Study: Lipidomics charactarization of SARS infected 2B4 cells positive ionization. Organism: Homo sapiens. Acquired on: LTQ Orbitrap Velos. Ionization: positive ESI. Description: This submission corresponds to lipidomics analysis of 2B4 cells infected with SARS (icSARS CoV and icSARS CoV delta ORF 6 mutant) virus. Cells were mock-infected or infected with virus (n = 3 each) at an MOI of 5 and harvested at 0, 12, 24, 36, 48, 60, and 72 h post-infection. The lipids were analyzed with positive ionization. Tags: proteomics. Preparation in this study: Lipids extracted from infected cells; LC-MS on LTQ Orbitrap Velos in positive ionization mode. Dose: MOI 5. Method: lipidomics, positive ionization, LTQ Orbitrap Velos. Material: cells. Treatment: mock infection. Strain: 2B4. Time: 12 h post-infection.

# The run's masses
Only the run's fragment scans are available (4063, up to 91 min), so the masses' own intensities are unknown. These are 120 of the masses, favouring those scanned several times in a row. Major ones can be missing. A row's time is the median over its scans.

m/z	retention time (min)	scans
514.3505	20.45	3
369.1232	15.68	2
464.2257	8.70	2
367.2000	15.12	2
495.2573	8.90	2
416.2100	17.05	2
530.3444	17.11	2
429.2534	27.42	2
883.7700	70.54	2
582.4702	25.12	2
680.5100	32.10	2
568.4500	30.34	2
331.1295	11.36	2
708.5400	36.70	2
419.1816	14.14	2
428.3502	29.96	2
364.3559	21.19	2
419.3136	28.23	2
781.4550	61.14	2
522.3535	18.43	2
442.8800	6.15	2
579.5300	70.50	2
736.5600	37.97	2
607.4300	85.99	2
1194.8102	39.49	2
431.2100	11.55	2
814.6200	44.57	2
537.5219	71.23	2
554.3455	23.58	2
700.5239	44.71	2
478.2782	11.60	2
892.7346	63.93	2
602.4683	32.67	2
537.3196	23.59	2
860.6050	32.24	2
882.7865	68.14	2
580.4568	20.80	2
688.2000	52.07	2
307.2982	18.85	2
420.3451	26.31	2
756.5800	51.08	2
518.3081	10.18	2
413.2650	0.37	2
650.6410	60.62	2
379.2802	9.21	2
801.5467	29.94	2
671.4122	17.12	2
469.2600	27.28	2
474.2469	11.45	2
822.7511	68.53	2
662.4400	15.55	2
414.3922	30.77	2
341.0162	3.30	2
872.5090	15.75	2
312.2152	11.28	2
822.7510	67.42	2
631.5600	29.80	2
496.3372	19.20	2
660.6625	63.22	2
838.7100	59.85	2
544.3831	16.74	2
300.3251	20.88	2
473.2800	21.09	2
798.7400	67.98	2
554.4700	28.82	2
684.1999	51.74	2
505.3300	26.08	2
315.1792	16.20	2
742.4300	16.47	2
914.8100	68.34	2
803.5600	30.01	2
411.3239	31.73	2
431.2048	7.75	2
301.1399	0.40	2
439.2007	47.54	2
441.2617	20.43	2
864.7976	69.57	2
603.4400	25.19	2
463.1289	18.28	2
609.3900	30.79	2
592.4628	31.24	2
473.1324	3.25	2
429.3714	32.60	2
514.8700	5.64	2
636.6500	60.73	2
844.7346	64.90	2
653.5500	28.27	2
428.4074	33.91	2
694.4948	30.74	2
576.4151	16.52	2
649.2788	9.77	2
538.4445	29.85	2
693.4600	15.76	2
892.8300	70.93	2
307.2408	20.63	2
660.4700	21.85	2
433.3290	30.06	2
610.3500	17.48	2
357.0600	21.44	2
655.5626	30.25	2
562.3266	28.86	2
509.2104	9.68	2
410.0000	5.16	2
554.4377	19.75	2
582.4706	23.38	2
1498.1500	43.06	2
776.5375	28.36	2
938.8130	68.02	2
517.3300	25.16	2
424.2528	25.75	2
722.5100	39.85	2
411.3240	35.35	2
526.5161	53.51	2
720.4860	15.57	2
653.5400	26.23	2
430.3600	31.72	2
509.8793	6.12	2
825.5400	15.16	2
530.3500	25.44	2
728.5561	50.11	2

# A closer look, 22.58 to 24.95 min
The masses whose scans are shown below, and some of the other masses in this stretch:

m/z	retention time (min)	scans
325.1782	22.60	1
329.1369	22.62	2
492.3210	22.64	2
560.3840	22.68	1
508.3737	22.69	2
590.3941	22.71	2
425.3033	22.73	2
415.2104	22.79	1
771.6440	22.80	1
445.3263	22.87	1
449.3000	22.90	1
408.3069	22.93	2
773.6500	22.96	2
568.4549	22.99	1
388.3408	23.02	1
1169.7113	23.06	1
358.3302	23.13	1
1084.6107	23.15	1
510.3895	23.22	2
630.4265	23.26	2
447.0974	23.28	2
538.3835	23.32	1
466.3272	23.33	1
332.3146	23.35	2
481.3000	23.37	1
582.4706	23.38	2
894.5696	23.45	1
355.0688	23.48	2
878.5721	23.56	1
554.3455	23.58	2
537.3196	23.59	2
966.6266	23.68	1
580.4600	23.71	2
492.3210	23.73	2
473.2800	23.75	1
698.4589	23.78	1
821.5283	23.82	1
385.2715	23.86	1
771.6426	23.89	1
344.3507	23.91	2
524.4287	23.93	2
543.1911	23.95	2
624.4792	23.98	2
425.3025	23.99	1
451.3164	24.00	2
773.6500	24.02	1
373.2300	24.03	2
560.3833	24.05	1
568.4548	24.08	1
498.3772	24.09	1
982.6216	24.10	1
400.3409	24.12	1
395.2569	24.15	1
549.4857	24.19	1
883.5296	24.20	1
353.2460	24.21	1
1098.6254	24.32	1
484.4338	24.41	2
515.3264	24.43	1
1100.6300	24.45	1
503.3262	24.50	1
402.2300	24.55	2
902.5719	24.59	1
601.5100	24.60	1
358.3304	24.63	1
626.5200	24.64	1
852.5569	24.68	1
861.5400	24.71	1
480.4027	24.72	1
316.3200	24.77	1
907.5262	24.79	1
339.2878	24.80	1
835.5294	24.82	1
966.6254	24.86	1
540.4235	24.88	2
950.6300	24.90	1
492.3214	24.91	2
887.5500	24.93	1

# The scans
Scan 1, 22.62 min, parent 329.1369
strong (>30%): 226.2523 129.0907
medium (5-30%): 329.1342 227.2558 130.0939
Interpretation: Best ion formula, uncertain: C19H21O5+. This scan alone may not settle the call.

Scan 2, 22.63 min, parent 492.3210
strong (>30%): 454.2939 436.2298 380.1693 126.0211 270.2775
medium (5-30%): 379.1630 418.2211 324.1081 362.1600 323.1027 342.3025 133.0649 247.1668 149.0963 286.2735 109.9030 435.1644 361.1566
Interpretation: The ion is C28H47NO4P+. This ion alone may not settle the call.

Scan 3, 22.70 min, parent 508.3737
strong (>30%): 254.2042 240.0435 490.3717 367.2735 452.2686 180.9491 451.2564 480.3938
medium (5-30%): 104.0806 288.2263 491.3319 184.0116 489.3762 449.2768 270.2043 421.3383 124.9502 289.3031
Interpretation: Best ion formula, uncertain: C26H55NO6P+.

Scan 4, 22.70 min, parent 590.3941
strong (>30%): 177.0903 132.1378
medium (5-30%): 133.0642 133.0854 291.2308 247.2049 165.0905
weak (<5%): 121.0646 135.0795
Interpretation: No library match. Candidate ion formulas, none certain: C34H57NO5P+ 0.85. Under C34H57NO5P+: fragments: 291.2308 C19H31O2+, 247.2049 C17H27O+, 177.0903 C11H13O2+, 165.0905 C10H13O2+, 135.0795 C9H11O+, 133.0642 C9H9O+, 132.1378 C7H18NO+, 121.0646 C8H9O+.

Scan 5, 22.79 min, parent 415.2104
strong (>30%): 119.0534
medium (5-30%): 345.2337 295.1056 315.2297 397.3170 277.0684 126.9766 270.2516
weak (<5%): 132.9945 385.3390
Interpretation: Best ion formula, uncertain: C24H31O6+. This scan alone may not settle the call. Some main peaks are unassigned, so the spectrum may be mixed.

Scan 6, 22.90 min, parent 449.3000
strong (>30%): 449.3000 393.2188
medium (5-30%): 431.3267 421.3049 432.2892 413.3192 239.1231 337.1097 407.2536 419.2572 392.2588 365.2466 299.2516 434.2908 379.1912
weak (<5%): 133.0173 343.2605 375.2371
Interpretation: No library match. No formula scored well. Losses from the precursor: CO to 421.3049, C3H6 to 407.2536.

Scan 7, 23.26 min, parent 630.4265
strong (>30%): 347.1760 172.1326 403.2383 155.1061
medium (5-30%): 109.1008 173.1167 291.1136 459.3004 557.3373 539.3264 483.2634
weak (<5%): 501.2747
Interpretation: Best ion formula, uncertain: C37H61NO5P+.
Peaks: 557.3373 C33H50O5P+ (C4H11N lost) | 501.2747 C29H42O5P+ (C8H19N lost) | 459.3004 C28H44O3P+ (C9H17NO2 lost) | 403.2383 C24H36O3P+ | 347.1760 C20H28O3P+ | 291.1136 C16H20O3P+ | 172.1326 C9H18NO2+ | 155.1061 C9H15O2+ | 109.1008 C8H13+

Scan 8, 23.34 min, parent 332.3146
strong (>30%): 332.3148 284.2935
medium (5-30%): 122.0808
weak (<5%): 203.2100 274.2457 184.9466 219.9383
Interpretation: Best ion formula, uncertain: C19H42NO3+.
Peaks: 332.3148 C19H42NO3+ (precursor) | 284.2935 C18H38NO+ (CH4O2 lost) | 122.0808 C4H12NO3+

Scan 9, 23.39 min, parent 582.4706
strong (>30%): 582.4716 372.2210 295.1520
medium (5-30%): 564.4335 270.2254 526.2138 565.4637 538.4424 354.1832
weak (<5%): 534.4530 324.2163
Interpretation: Best ion formula, uncertain: C34H64NO6+.

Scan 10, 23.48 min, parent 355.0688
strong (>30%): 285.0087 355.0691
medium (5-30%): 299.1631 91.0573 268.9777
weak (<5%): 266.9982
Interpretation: Reads as siloxane background ion.

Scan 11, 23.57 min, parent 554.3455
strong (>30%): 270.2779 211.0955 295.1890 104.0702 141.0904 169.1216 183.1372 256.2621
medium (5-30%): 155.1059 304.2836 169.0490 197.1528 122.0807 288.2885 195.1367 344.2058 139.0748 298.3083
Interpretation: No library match. Candidate ion formulas, none certain: C33H48NO6+ 0.83. Under C33H48NO6+: assigned ions: 344.2058 C17H30NO6+, 304.2836 C17H38NO3+, 298.3083 C19H40NO+, 295.1890 C17H27O4+, 288.2885 C17H38NO2+, 270.2779 C17H36NO+, 256.2621 C16H34NO+, 211.0955 C11H15O4+, 197.1528 C12H21O2+, 195.1367 C12H19O2+, 183.1372 C11H19O2+, 169.1216 C10H17O2+, 169.0490 C8H9O4+, 155.1059 C9H15O2+, 141.0904 C8H13O2+, 139.0748 C8H11O2+, 122.0807 C4H12NO3+, 104.0702 C4H10NO2+.

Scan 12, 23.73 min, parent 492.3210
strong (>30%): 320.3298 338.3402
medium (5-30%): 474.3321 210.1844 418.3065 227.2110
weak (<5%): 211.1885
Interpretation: The ion is C28H47NO4P+. This ion alone may not settle the call.
Peaks: 338.3402 C22H44NO+ (C6H3O3P lost) | 320.3298 C22H42N+ (C6H5O4P lost) | 210.1844 C13H24NO+

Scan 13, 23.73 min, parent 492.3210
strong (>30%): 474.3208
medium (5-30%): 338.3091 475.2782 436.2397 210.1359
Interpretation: Best ion formula, uncertain: C28H47NO4P+. This ion alone may not settle the call. Some main peaks are unassigned, so the spectrum may be mixed.

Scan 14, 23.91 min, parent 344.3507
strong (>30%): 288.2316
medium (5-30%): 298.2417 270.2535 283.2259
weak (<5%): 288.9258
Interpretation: Best ion formula, uncertain: C21H46NO2+. Some main peaks are unassigned, so the spectrum may be mixed.

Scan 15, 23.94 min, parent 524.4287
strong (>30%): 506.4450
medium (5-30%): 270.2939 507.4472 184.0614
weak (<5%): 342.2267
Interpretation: Best ion formula, uncertain: C31H58NO5+. This scan alone may not settle the call.

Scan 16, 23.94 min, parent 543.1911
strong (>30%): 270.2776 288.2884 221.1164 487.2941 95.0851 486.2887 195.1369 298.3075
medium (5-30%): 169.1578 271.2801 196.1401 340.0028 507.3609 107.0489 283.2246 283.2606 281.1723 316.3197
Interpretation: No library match. No formula scored well. Fragments with one fitting formula: 107.0489 C7H7O+, 95.0851 C7H11+.

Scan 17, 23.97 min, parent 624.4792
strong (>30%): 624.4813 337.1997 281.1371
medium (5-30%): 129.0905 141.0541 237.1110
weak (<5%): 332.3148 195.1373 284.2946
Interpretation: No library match. Candidate ion formulas, none certain: C36H66NO7+ 0.56. Under C36H66NO7+: peaks explained: 337.1997 C19H29O5+, 332.3148 C19H42NO3+, 284.2946 C18H38NO+, 281.1371 C15H21O5+, 237.1110 C13H17O4+, 195.1373 C12H19O2+, 141.0541 C7H9O3+, 129.0905 C7H13O2+.

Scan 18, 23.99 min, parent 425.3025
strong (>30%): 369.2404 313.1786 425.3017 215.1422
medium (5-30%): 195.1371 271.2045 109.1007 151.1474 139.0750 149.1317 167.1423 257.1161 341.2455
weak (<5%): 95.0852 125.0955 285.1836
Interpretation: The ion is C28H41O3+.
Peaks: 425.3017 C28H41O3+ (precursor) | 369.2404 C24H33O3+ (C4H8 lost) | 341.2455 C23H33O2+ (C5H8O lost) | 313.1786 C20H25O3+ (C8H16 lost) | 285.1836 C19H25O2+ (C9H16O lost) | 271.2045 C19H27O+ (C9H14O2 lost) | 257.1161 C16H17O3+ (C12H24 lost) | 215.1422 C15H19O+ | 195.1371 C12H19O2+ | 167.1423 C11H19O+ | 151.1474 C11H19+ | 149.1317 C11H17+ | 139.0750 C8H11O2+ | 125.0955 C8H13O+ | 109.1007 C8H13+ | 95.0852 C7H11+

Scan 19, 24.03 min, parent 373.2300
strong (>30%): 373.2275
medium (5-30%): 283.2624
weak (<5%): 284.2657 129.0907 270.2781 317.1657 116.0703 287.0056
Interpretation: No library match. No formula scored well. Fragments with one fitting formula: 129.0907 C7H13O2+, 116.0703 C5H10NO2+.

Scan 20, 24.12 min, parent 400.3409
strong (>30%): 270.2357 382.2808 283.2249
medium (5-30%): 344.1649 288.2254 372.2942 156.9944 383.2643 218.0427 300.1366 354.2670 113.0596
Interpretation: Best ion formula, uncertain: C23H46NO4+.

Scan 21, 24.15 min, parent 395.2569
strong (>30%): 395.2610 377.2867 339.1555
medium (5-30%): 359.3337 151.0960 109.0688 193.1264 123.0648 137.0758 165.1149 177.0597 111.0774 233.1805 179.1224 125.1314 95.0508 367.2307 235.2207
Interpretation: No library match. No formula scored well. Fragments with one fitting formula: 151.0960 C6H15O4+, 125.1314 C9H17+, 123.0648 C4H11O4+.

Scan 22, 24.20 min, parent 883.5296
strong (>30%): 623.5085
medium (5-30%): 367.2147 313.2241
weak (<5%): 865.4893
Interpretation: Lipid PI 38:6 (C47H79O13P, [M+H]+); chains and positions are not fixed. This ion alone may not settle the call.
Peaks: 623.5085 C34H71O9+

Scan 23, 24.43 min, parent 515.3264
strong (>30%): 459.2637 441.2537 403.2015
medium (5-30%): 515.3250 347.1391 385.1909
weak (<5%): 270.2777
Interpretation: Best ion formula, uncertain: C31H48O4P+.
Peaks: 515.3250 C31H48O4P+ (precursor) | 459.2637 C27H40O4P+ (C4H8 lost) | 441.2537 C27H38O3P+ (C4H10O lost) | 403.2015 C23H32O4P+ (C8H16 lost) | 385.1909 C23H30O3P+ (C8H18O lost) | 347.1391 C19H24O4P+ (C12H24 lost)

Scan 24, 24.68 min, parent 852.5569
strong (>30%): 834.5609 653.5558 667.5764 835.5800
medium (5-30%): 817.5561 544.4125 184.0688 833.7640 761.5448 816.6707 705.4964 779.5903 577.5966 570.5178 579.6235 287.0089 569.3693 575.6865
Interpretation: Best ion formula, uncertain: C43H83NO13P+. This ion alone may not settle the call.

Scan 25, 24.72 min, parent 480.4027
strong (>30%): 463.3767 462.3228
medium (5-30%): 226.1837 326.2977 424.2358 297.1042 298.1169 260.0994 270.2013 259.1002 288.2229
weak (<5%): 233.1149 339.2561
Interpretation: Best ion formula, uncertain: C29H54NO4+.

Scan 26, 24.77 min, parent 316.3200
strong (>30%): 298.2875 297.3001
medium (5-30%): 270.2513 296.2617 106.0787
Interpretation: Best ion formula, uncertain: C19H42NO2+.

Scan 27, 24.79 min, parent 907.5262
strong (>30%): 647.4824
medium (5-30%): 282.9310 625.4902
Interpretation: Likely the lipid PI 40:8 (C49H79O13P, [M+H]+). This scan alone may not settle the call.
Peaks: 647.4824 C46H63O2+

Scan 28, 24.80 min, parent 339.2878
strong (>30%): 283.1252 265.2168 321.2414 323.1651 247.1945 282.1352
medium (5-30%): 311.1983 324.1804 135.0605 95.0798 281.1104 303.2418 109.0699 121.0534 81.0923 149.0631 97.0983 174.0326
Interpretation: Best ion formula, uncertain: C21H39O3+. This scan alone may not settle the call. Some main peaks are unassigned, so the spectrum may be mixed.

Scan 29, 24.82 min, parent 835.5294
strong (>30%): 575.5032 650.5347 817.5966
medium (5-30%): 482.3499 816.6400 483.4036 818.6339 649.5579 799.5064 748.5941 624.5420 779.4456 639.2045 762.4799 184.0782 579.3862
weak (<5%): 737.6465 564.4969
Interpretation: C43H80O13P+; most likely C43H79O13P as [M+H]+. No structure assigned.

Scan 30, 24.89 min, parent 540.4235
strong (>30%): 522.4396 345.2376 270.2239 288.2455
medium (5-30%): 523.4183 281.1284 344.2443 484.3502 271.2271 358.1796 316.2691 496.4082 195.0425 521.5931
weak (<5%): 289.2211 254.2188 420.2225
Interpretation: Best ion formula, uncertain: C31H58NO6+. This scan alone may not settle the call.

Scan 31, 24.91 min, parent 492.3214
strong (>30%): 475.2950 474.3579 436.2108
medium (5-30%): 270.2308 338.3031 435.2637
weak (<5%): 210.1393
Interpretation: Best ion formula, uncertain: C28H47NO4P+.

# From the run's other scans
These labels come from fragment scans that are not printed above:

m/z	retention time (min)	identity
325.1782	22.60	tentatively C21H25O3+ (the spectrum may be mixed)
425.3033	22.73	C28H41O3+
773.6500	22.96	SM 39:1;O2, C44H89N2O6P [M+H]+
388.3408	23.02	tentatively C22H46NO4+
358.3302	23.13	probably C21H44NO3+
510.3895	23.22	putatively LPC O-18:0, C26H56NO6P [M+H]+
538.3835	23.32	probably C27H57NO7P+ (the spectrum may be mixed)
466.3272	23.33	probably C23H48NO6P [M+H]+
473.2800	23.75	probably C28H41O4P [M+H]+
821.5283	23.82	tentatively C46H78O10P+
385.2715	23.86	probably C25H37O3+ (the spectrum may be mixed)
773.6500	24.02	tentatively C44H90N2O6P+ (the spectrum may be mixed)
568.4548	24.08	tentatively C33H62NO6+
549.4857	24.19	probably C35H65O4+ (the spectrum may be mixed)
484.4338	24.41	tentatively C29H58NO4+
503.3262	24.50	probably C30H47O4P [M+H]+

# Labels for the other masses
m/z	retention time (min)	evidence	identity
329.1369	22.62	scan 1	tentatively C19H21O5+
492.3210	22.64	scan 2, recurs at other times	probably C28H47NO4P+ (perhaps background, or a peak's tail)
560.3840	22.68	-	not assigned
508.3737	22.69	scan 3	tentatively C26H55NO6P+
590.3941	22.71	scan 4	not assigned
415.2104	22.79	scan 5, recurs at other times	tentatively C24H31O6+ (the spectrum may be mixed) (perhaps background, or a peak's tail)
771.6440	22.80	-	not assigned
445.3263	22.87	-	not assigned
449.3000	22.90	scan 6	not assigned
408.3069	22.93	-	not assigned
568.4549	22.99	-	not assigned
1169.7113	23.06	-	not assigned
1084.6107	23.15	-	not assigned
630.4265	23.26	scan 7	tentatively C37H61NO5P+
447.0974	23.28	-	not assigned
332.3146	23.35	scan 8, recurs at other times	tentatively C19H42NO3+ (perhaps background, or a peak's tail)
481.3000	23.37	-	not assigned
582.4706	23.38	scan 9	tentatively C34H64NO6+
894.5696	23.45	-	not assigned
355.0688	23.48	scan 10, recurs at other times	probably a siloxane background ion (perhaps background, or a peak's tail)
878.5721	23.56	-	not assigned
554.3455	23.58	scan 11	not assigned
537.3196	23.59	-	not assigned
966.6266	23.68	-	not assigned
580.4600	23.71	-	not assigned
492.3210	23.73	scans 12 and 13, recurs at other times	probably C28H47NO4P+ (perhaps background, or a peak's tail)
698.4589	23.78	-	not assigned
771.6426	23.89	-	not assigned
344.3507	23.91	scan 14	tentatively C21H46NO2+ (the spectrum may be mixed)
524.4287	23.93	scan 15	tentatively C31H58NO5+
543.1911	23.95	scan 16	not assigned
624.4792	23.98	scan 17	not assigned
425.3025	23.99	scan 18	C28H41O3+
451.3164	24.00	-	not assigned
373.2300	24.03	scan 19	not assigned
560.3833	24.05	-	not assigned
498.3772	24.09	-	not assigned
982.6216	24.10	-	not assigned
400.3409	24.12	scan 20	tentatively C23H46NO4+
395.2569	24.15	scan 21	not assigned
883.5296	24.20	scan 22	likely PI 38:6, C47H79O13P [M+H]+
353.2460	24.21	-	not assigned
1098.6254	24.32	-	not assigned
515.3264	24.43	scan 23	tentatively C31H48O4P+
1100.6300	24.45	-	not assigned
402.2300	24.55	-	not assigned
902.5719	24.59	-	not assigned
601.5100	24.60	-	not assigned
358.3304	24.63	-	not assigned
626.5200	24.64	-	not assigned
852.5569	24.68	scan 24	tentatively C43H83NO13P+
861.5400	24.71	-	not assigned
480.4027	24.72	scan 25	tentatively C29H54NO4+
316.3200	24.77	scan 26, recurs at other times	tentatively C19H42NO2+ (perhaps background, or a peak's tail)
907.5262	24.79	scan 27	likely PI 40:8, C49H79O13P [M+H]+
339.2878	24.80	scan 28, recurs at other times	tentatively C21H39O3+ (the spectrum may be mixed) (perhaps background, or a peak's tail)
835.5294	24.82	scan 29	probably C43H79O13P [M+H]+
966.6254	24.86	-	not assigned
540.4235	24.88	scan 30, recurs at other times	tentatively C31H58NO6+ (perhaps background, or a peak's tail)
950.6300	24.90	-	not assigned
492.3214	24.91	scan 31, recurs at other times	tentatively C28H47NO4P+ (perhaps background, or a peak's tail)
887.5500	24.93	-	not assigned